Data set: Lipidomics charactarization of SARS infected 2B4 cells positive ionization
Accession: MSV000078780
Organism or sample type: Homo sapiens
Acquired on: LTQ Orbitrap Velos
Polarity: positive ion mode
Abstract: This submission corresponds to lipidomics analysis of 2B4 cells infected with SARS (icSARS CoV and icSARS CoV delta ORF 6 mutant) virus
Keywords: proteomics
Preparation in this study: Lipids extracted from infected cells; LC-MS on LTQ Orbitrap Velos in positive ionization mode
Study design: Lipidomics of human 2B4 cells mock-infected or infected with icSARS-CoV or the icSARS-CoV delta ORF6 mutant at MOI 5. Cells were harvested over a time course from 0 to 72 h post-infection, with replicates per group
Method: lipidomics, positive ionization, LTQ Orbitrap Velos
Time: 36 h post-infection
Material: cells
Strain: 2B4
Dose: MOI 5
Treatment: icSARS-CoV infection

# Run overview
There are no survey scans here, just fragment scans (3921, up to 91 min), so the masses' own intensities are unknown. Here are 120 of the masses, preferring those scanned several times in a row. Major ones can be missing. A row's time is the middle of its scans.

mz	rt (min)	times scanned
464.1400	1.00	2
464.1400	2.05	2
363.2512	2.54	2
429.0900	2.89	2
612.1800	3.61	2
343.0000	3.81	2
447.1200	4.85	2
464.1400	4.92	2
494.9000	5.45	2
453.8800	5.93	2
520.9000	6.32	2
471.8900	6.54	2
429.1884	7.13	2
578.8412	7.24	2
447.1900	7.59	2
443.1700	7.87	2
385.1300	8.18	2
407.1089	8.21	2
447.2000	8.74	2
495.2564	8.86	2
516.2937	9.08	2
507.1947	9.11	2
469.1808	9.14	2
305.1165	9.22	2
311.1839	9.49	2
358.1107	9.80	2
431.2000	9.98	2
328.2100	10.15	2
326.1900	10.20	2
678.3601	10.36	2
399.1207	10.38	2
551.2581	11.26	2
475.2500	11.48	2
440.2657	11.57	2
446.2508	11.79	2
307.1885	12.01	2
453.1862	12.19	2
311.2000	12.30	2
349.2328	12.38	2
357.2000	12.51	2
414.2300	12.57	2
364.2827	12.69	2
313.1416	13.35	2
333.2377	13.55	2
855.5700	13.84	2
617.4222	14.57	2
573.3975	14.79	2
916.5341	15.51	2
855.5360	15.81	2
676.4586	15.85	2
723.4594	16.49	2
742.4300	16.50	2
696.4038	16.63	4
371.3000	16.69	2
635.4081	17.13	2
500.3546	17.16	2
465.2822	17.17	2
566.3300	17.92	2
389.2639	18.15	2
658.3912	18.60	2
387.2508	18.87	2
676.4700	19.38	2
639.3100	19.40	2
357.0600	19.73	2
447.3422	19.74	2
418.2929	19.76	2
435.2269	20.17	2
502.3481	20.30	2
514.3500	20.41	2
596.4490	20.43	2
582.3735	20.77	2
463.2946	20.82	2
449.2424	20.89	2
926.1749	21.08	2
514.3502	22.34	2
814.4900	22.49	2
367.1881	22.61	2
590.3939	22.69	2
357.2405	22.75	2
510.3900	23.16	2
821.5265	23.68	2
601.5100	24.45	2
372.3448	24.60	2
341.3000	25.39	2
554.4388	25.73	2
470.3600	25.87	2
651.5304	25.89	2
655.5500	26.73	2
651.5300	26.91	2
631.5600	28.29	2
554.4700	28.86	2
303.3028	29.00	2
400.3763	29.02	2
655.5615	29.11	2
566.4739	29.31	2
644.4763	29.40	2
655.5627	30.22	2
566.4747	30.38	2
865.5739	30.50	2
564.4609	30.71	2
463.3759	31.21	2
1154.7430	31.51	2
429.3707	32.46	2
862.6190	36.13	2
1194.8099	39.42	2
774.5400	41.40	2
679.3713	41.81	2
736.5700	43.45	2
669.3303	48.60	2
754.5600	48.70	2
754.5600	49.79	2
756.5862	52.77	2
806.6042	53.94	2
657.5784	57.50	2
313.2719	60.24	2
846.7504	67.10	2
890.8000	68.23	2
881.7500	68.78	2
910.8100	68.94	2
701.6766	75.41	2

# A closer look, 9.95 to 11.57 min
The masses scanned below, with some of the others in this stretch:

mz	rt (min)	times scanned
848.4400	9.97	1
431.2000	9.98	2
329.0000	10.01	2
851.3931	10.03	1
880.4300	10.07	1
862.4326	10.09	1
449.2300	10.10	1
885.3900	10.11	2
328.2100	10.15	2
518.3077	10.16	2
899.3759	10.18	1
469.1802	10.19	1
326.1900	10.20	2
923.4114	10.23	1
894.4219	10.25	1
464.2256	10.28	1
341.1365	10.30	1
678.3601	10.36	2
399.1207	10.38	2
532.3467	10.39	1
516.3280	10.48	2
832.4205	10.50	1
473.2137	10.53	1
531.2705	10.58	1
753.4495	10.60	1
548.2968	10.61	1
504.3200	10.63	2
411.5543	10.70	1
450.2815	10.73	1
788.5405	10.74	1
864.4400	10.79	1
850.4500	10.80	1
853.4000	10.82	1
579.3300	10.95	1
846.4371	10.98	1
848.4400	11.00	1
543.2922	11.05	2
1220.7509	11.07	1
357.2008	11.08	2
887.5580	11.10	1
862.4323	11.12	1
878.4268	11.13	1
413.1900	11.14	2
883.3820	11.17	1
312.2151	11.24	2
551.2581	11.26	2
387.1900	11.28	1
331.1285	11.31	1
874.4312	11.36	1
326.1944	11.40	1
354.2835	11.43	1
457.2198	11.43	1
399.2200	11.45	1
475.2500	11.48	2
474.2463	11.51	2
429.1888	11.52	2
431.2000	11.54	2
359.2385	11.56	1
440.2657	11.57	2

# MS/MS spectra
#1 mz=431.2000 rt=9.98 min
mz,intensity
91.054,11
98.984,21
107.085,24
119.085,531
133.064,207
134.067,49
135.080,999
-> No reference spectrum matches. No formula scored well. Low-mass fragments fit 135.080 C9H11O+, 119.085 C9H11+.

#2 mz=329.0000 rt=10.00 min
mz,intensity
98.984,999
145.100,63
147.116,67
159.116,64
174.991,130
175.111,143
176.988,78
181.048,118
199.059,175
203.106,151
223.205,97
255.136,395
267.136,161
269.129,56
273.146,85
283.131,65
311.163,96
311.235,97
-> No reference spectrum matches. No formula scored well.

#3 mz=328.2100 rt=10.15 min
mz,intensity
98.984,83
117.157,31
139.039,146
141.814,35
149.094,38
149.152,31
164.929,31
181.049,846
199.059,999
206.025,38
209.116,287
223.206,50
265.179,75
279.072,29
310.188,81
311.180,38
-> Ion C17H30NO5+, likely [M+NH4]+ of C17H26O5; structure open. Confidence 0.88.
Peaks: 265.179 C16H25O3+ (CH5NO2 lost) | 209.116 C12H17O3+ | 199.059 C9H11O5+ | 139.039 C7H7O3+

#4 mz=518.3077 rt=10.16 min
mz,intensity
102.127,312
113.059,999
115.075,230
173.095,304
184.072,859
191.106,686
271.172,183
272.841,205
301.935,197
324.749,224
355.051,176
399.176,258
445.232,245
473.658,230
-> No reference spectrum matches. No formula scored well. Low-mass fragments fit 115.075 C6H11O2+, 113.059 C6H9O2+, 102.127 C6H16N+.

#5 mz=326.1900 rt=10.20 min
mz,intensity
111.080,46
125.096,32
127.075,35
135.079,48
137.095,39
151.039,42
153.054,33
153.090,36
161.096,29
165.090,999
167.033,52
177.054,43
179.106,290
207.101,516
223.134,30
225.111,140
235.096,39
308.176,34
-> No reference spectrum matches. Formula candidates: C12H28N3O7+ 0.12.

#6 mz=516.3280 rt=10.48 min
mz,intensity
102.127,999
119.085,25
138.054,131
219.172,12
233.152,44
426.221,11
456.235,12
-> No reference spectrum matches. Formula candidates: C30H46NO6+ 0.39. Low-mass fragments fit 138.054 C7H8NO2+, 102.127 C6H16N+.

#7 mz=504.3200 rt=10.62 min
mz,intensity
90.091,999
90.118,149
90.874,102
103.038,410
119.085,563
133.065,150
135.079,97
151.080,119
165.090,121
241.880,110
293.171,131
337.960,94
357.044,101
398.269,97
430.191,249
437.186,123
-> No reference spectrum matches. No formula scored well. Low-mass fragments fit 119.085 C9H11+, 103.038 C4H7O3+, 90.091 C4H12NO+.

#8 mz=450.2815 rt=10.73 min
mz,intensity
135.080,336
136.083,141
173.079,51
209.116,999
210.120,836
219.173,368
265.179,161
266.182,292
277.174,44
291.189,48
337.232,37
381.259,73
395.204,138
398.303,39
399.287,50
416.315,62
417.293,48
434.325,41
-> Tentative composition C25H40NO6+. This scan alone may not settle the call. Confidence 0.81.
Peaks: 265.179 C16H25O3+ | 219.173 C15H23O+ | 209.116 C12H17O3+ | 135.080 C9H11O+

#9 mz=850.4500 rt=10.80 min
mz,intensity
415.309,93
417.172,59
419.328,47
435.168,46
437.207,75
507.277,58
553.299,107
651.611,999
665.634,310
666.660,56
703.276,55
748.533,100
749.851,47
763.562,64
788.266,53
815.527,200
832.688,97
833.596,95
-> Tentative composition C42H69NNaO15+. This scan alone may not settle the call. Much of the strong signal is not assigned to this ion.

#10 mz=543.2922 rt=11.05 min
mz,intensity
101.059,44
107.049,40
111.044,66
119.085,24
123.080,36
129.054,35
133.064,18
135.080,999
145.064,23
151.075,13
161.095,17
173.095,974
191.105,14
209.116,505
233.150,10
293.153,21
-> Tentative composition C31H43O8+. Confidence 0.70.
Peaks: 209.116 C12H17O3+ | 173.095 C12H13O+ | 135.080 C9H11O+ | 111.044 C6H7O2+ | 107.049 C7H7O+ | 101.059 C5H9O2+

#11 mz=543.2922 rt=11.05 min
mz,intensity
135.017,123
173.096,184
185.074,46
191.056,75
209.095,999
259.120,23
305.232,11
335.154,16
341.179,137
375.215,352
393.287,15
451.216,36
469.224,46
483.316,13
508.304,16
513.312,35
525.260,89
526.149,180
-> Tentative composition C31H43O8+. This scan alone may not settle the call. Confidence 0.69.
Peaks: 375.215 C22H31O5+ | 209.095 C15H13O+ | 173.096 C12H13O+

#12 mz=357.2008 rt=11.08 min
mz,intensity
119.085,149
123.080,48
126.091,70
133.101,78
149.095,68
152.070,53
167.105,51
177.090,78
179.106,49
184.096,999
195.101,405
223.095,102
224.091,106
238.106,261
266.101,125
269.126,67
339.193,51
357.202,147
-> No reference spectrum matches. Formula candidates: C17H29N2O6+ 0.80. If right, neutral C17H28N2O6, [M+H]+. Under C17H29N2O6+: assigned product ions: 269.126 C16H17N2O2+, 238.106 C12H16NO4+, 224.091 C11H14NO4+, 223.095 C12H15O4+, 195.101 C11H15O3+, 184.096 C9H14NO3+, 179.106 C11H15O2+, 177.090 C11H13O2+, 167.105 C10H15O2+, 152.070 C8H10NO2+, 149.095 C10H13O+, 133.101 C10H13+, 126.091 C7H12NO+, 123.080 C8H11O+, 119.085 C9H11+.

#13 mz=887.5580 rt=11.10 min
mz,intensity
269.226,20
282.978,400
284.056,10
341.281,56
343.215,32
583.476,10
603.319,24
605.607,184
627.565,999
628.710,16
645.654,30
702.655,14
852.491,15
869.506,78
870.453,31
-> Tentatively the lipid PI 36:1 (C45H85O13P, [M+Na]+). This scan alone may not settle the call. Confidence 0.70.
Peaks: 627.565 C40H76NaO3+ | 341.281 C22H38NaO+

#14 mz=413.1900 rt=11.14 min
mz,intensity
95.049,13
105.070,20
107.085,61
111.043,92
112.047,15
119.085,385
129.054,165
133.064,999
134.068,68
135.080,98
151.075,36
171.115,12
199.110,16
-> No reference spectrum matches. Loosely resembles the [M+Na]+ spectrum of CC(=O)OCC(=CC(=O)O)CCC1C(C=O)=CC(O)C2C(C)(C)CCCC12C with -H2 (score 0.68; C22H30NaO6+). Formula candidates: C19H29N2O8+ 0.79. Under C19H29N2O8+: assigned ions: 135.080 C9H11O+, 133.064 C9H9O+, 129.054 C6H9O3+, 119.085 C9H11+, 111.043 C6H7O2+, 107.085 C8H11+.

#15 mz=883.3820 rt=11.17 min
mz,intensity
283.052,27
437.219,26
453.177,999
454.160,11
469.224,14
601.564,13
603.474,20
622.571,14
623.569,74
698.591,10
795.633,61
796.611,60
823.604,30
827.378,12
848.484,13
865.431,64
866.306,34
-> Tentative composition C48H49F2N10O5+. Confidence 0.61.
Structure candidates for C48H48F2N10O5 [M+H]+, most likely first: Orforglipron, Cc1cc(-n2nc3c(c2-n2ccn(-c4ccc5c(cnn5C)c4F)c2=O)C(C)N(C(=O)c2cc4cc(C5CCOC(C)(C)C5)ccc4n2C2(c4noc(=O)[nH]4)CC2C)CC3)cc(C)c1F (0.25) | none of these (0.75)

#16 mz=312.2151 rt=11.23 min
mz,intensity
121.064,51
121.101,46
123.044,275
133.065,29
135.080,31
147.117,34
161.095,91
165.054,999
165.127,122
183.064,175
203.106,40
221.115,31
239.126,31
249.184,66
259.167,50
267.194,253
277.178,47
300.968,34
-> Ion C17H30NO4+, likely [M+NH4]+ of C17H26O4; structure open. Confidence 0.86.
Peaks: 277.178 C17H25O3+ (H2O + NH3 lost) | 267.194 C16H27O3+ (CH3NO lost) | 259.167 C17H23O2+ (2 H2O + NH3 lost) | 249.184 C16H25O2+ (CH5NO2 lost) | 183.064 C9H11O4+ | 165.127 C11H17O+ | 165.054 C9H9O3+ | 161.095 C11H13O+ | 123.044 C7H7O2+ | 121.101 C9H13+ | 121.064 C8H9O+

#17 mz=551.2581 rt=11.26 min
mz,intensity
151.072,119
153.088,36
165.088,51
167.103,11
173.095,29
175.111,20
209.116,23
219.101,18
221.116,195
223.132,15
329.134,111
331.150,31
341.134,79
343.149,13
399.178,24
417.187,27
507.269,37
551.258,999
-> Tentative composition C30H40NaO8+. This scan alone may not settle the call. Confidence 0.86.
Peaks: 551.258 C30H40NaO8+ (precursor) | 507.269 C29H40NaO6+ (CO2 lost) | 417.187 C21H30NaO7+ | 399.178 C23H27O6+ | 343.149 C18H24NaO5+ | 341.134 C18H22NaO5+ | 331.150 C17H24NaO5+ | 329.134 C17H22NaO5+ | 223.132 C13H19O3+ | 221.116 C13H17O3+ | 219.101 C13H15O3+ | 209.116 C12H17O3+ | 175.111 C12H15O+ | 173.095 C12H13O+ | 167.103 C8H16NaO2+ | 165.088 C8H14NaO2+ | 153.088 C7H14NaO2+ | 151.072 C7H12NaO2+

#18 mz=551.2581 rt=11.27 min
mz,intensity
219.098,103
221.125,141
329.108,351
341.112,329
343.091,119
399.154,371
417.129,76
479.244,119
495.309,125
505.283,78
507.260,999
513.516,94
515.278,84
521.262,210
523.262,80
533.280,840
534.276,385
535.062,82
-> Tentative composition C30H40NaO8+. This scan alone may not settle the call.

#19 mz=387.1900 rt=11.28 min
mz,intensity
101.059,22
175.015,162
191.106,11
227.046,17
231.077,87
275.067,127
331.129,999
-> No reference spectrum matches. Formula candidates: C19H32O6P+ 0.15.

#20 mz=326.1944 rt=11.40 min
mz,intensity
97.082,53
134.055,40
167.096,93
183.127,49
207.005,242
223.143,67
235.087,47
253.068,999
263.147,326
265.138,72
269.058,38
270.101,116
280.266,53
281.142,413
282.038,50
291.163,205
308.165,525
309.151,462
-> The ion is C17H28NO5+. This scan alone may not settle the call. Much of the strong signal is not assigned to this ion.

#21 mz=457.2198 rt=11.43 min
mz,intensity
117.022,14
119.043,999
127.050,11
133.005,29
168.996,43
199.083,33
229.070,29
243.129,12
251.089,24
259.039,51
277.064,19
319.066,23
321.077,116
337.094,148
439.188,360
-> Tentative composition C26H33O7+. This ion alone may not settle the call. Much of the strong signal is not assigned to this ion.

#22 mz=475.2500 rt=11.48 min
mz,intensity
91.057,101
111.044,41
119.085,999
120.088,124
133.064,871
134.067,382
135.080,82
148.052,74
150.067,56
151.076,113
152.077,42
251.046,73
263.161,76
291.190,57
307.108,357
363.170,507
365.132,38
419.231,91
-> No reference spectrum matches. No formula scored well. Low-mass fragments fit 135.080 C9H11O+, 119.085 C9H11+.

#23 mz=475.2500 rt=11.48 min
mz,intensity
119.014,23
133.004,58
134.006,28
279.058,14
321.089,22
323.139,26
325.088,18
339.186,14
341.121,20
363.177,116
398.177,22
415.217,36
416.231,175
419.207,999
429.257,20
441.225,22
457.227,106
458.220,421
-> Tentative composition C26H36NO7+. What was isolated is the M+1 isotope of that ion. Confidence 0.53.

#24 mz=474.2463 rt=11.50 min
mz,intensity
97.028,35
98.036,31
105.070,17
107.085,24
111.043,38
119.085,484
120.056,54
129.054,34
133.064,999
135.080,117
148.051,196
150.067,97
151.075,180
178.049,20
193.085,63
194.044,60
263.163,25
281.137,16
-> Tentative composition C26H36NO7+. This scan alone may not settle the call. Confidence 0.74.
Peaks: 194.044 C9H8NO4+ | 193.085 C11H13O3+ | 151.075 C9H11O2+ | 148.051 C9H8O2+• | 135.080 C9H11O+ | 133.064 C9H9O+ | 119.085 C9H11+

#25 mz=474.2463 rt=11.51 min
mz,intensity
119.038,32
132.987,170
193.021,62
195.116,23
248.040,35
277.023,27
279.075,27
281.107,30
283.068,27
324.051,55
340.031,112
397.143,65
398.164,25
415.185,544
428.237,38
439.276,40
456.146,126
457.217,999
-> Tentative composition C26H36NO7+. This scan alone may not settle the call.

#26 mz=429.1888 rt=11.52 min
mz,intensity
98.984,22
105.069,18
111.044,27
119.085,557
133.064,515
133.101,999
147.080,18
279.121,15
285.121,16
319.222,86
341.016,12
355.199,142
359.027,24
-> Tentative composition C24H29O7+. Confidence 0.64.
Peaks: 133.101 C10H13+ | 133.064 C9H9O+ | 119.085 C9H11+

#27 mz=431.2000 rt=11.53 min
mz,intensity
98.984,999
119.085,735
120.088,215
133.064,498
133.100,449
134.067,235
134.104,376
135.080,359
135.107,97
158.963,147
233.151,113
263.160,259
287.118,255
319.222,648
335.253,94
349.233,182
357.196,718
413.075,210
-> Tentative composition C22H32NaO7+. This scan alone may not settle the call. Confidence 0.73.
Peaks: 263.160 C14H24NaO3+ | 233.151 C13H22NaO2+ | 135.080 C9H11O+ | 133.100 C10H13+ | 133.064 C9H9O+ | 119.085 C9H11+

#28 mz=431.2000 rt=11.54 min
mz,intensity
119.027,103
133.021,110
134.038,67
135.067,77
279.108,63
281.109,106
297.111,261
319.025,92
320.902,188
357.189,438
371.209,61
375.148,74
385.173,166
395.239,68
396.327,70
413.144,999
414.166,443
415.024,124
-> Tentative composition C22H32NaO7+. This scan alone may not settle the call. Much of the strong signal is not assigned to this ion.

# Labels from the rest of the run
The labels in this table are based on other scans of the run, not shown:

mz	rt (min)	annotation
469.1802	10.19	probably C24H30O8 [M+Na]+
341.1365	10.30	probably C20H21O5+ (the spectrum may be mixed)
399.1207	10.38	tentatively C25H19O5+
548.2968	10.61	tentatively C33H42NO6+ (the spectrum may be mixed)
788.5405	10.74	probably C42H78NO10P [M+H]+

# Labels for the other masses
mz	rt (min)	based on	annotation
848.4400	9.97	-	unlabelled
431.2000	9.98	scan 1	unlabelled
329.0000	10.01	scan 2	unlabelled
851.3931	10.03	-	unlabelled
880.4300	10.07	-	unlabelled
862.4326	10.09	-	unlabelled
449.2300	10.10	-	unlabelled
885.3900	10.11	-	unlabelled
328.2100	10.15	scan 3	probably C17H26O5 [M+NH4]+
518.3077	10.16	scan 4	unlabelled
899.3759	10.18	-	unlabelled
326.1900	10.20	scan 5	unlabelled
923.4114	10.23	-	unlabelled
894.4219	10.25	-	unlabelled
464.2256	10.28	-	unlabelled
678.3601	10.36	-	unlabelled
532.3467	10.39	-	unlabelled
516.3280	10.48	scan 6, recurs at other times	unlabelled (perhaps background, or a peak's tail)
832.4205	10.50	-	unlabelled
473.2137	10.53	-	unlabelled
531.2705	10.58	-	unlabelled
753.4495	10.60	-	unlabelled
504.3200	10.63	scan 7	unlabelled
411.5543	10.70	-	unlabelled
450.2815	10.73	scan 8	tentatively C25H40NO6+
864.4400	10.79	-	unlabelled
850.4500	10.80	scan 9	tentatively C42H69NNaO15+ (the spectrum may be mixed)
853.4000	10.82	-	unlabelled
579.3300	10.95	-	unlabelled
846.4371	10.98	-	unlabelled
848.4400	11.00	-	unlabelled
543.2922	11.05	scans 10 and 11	tentatively C31H43O8+
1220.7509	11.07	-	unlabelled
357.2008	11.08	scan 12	unlabelled
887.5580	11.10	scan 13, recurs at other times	tentatively PI 36:1, C45H85O13P [M+Na]+ (perhaps background, or a peak's tail)
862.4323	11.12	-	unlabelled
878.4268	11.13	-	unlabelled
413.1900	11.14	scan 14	unlabelled
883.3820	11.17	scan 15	tentatively C48H49F2N10O5+
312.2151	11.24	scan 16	probably C17H26O4 [M+NH4]+
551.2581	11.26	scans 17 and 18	tentatively C30H40NaO8+
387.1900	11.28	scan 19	unlabelled
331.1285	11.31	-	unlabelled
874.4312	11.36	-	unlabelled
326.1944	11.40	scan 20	probably C17H28NO5+ (the spectrum may be mixed)
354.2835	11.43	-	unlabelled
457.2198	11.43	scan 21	tentatively C26H33O7+ (the spectrum may be mixed)
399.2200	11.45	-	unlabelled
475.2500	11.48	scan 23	perhaps an isotope peak of C26H36NO7+
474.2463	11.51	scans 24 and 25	tentatively C26H36NO7+
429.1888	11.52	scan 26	tentatively C24H29O7+
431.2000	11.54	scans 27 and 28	tentatively C22H32NaO7+
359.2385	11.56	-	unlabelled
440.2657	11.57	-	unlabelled